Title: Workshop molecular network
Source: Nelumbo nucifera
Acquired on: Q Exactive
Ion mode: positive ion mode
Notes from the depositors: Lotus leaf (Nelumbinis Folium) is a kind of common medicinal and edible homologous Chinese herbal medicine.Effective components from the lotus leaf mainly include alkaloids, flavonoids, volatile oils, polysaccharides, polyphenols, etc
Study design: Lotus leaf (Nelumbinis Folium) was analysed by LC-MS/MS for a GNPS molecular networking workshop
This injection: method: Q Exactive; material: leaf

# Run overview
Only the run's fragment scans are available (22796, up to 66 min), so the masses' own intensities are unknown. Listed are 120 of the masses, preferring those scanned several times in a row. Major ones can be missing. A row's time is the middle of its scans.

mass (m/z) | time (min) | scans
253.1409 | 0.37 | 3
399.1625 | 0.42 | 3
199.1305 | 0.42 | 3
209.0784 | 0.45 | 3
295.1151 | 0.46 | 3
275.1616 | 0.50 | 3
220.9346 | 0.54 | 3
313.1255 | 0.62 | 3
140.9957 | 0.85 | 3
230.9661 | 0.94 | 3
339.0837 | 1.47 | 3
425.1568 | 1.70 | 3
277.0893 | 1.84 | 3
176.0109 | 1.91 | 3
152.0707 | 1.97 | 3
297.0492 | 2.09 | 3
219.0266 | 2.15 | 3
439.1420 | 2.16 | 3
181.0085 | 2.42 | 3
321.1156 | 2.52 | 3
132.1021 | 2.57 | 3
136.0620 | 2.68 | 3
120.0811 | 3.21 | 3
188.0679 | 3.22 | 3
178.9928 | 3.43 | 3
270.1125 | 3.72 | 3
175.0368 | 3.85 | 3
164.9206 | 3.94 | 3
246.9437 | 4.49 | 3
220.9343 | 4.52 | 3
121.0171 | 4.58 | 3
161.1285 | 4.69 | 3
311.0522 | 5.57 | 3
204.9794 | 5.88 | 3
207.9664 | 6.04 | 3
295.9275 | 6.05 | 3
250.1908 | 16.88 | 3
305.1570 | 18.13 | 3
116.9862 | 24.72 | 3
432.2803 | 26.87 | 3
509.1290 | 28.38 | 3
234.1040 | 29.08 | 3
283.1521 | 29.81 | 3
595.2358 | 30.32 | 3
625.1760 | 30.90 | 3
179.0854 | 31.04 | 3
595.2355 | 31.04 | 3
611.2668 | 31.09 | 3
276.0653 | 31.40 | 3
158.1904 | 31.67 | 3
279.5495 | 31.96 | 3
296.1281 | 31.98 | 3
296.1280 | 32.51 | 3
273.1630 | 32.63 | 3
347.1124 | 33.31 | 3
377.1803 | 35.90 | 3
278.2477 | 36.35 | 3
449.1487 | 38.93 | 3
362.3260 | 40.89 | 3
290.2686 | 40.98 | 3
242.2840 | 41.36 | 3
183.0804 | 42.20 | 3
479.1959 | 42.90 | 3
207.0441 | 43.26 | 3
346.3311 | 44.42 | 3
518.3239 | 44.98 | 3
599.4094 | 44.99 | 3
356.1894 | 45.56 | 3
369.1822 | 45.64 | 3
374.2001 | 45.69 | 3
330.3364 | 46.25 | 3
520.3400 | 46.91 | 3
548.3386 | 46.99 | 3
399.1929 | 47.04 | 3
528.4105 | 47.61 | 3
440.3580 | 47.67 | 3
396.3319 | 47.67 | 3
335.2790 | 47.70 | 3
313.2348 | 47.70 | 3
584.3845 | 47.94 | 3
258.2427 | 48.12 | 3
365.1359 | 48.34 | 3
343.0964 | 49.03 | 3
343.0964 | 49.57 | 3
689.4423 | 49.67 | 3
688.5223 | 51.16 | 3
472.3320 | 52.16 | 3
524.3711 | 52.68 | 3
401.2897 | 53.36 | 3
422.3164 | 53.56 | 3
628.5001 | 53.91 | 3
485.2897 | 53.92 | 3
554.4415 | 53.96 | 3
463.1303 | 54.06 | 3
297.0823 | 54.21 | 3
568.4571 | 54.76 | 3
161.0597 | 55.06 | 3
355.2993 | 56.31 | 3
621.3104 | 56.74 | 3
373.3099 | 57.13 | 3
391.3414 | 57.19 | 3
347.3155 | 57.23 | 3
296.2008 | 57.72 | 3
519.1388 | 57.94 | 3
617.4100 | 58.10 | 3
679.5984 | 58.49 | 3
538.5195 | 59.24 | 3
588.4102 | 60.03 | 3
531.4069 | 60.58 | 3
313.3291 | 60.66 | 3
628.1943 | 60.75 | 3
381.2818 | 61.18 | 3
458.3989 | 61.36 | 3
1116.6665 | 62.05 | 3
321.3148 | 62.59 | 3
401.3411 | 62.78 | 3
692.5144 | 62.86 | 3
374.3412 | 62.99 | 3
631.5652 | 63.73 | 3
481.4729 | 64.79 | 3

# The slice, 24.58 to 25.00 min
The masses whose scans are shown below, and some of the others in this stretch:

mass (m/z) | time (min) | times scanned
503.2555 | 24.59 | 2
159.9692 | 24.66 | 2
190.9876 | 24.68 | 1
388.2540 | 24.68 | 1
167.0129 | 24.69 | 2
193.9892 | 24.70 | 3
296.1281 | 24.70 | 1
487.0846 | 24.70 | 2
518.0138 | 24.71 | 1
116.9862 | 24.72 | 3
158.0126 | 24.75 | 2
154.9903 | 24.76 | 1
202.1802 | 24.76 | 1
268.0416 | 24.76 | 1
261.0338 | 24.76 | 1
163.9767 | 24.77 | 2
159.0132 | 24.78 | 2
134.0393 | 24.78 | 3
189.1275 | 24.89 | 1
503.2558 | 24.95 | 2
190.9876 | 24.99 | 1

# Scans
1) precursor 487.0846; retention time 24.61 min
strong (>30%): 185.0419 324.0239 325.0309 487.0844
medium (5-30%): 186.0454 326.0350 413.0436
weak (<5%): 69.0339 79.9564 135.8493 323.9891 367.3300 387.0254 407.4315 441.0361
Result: Ion formula C21H20NaO12+; adduct and structure open. Estimated probability 1.00. Class: Flavonoids.
Peak assignments: 185.0419: C6H10NaO5+; 324.0239: C15H9NaO7+•; 487.0844: C21H20NaO12+ precursor

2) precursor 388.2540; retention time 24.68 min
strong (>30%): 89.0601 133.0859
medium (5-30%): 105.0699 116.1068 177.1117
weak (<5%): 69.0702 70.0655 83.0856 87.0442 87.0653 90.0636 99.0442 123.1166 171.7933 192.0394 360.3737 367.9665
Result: [M+NH4]+ of C16H34O9: Octaethylene glycol, OCCOCCOCCOCCOCCOCCOCCOCCO, or an isomer much like it. Estimated probability 0.90. Class: Organooxygen compounds.
Ranked candidates for C16H34O9 [M+NH4]+: Octaethylene glycol, OCCOCCOCCOCCOCCOCCOCCOCCO 0.44; other 0.56
Peak assignments: 87.0442: C4H7O2+; 89.0601: C4H9O2+; 105.0699: C8H9+; 133.0859: C6H13O3+; 177.1117: C8H17O4+

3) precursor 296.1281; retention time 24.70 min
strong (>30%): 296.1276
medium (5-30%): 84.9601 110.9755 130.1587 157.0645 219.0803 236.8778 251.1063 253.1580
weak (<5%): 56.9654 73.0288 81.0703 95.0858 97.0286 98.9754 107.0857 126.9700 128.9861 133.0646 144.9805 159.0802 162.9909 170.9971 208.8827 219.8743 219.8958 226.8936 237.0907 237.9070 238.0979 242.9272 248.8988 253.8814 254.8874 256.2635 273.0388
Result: Tentative composition C18H18NO3+.

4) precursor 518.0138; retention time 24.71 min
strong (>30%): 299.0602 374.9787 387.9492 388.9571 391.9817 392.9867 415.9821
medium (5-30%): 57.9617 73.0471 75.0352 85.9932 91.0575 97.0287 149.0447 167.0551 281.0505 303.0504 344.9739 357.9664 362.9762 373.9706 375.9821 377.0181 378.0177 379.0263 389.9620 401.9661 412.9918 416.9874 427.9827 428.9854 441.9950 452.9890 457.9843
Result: Small ions: 149.0447 C5H9O5+, 97.0287 C5H5O2+. No formula scored well. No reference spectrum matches.

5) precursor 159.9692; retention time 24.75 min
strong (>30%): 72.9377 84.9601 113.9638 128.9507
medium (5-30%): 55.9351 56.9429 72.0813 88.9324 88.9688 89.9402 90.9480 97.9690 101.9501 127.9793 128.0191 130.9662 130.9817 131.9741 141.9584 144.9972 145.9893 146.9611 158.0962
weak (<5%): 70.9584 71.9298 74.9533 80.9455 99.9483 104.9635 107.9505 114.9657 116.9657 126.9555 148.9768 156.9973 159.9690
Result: Likely inorganic or metal-containing ion. Estimated probability 0.80.

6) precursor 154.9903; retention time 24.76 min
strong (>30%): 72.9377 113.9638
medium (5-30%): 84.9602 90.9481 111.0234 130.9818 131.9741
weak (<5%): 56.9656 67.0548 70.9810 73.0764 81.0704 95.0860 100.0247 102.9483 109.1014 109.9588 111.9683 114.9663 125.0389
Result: Likely inorganic or metal-containing ion. Estimated probability 0.80.

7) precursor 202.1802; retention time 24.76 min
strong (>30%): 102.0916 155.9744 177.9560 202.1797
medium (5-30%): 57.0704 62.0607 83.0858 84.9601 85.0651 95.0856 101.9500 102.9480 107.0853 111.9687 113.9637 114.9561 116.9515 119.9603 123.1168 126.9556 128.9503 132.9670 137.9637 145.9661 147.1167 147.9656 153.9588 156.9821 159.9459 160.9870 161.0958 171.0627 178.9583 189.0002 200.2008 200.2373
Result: Tentative composition C11H24NO2+. Much of the strong signal is not assigned to this ion.

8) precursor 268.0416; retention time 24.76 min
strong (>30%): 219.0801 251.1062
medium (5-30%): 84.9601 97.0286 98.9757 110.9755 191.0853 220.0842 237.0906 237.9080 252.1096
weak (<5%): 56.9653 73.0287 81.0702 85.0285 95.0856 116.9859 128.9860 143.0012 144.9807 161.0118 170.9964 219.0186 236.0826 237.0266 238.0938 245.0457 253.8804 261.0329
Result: Probably not a sample metabolite as such: calcium adduct ion, CaC11H15NO2Cl+. Estimated probability 0.60.

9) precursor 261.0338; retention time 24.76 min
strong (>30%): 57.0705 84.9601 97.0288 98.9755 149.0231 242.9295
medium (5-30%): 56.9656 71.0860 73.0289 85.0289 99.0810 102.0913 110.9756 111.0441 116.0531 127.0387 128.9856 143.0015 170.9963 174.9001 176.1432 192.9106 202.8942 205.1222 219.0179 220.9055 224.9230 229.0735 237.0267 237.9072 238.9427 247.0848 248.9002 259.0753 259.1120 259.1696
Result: Small ions: 149.0231 C8H5O3+. Possible markers: 149.0231 (phthalate). No formula scored well. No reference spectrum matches.

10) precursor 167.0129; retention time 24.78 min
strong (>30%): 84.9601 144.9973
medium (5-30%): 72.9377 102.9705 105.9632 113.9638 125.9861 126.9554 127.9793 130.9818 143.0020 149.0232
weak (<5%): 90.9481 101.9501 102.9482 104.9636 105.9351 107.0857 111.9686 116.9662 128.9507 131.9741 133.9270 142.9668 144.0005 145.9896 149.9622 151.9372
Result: Likely inorganic or metal-containing ion. Estimated probability 0.80.

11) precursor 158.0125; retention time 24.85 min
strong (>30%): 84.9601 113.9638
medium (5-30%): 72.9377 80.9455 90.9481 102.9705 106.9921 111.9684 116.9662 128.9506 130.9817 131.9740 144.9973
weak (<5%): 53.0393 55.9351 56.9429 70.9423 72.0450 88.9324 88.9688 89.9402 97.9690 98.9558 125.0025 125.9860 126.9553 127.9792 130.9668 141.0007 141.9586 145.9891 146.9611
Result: Likely inorganic or metal-containing ion. Estimated probability 0.80.

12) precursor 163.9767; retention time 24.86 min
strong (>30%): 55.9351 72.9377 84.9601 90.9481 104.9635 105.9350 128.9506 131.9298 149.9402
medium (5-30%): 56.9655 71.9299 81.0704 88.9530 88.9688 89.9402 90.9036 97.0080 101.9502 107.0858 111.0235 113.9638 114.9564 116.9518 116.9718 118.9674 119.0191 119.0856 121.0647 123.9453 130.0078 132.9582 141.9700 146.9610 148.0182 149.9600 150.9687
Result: Likely inorganic or metal-containing ion. Estimated probability 0.80.

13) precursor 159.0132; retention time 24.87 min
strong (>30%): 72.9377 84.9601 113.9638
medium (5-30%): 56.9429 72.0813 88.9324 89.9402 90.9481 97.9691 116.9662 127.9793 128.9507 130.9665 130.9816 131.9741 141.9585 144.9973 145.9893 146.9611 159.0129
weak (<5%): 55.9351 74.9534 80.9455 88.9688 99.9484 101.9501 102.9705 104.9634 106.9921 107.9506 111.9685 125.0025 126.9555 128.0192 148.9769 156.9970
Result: Likely inorganic or metal-containing ion. Estimated probability 0.80.

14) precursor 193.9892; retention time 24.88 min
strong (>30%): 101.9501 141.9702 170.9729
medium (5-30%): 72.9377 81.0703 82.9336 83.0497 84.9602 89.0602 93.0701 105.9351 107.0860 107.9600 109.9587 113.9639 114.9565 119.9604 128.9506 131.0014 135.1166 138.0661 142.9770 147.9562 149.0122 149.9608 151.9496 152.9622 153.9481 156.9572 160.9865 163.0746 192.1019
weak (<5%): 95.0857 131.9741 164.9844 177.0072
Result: Likely inorganic or metal-containing ion. Estimated probability 0.80.

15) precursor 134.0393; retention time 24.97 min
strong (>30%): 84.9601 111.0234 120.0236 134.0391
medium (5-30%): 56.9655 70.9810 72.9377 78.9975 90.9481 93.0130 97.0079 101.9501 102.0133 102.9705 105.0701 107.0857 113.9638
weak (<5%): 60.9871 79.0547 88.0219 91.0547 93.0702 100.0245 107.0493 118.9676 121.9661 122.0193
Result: Mass differences fit CH4O to 102.0133. No formula scored well. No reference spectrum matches.

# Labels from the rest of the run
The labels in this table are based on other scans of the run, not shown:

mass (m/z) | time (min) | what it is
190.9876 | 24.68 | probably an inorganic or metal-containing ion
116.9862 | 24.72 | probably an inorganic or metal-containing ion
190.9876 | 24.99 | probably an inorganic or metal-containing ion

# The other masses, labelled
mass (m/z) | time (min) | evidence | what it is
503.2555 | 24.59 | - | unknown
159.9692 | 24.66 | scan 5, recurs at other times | probably an inorganic or metal-containing ion (perhaps background, or a peak's tail)
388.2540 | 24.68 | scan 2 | Octaethylene glycol or an isomer, C16H34O9 [M+NH4]+, usually a lab contaminant
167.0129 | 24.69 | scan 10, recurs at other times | probably an inorganic or metal-containing ion (perhaps background, or a peak's tail)
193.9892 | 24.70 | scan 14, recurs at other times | probably an inorganic or metal-containing ion (perhaps background, or a peak's tail)
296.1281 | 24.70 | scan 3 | tentatively C18H18NO3+
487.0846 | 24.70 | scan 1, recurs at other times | C21H20NaO12+ (perhaps background, or a peak's tail)
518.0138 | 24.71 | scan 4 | unknown
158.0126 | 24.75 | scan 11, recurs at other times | probably an inorganic or metal-containing ion (perhaps background, or a peak's tail)
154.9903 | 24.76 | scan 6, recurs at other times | probably an inorganic or metal-containing ion (perhaps background, or a peak's tail)
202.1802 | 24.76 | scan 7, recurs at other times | tentatively C11H24NO2+ (the spectrum may be mixed) (perhaps background, or a peak's tail)
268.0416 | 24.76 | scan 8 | probably a calcium adduct ion
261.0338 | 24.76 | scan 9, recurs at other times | unknown (perhaps background, or a peak's tail)
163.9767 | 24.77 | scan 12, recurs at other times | probably an inorganic or metal-containing ion (perhaps background, or a peak's tail)
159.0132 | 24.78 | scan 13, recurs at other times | probably an inorganic or metal-containing ion (perhaps background, or a peak's tail)
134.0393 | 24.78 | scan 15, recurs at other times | unknown (perhaps background, or a peak's tail)
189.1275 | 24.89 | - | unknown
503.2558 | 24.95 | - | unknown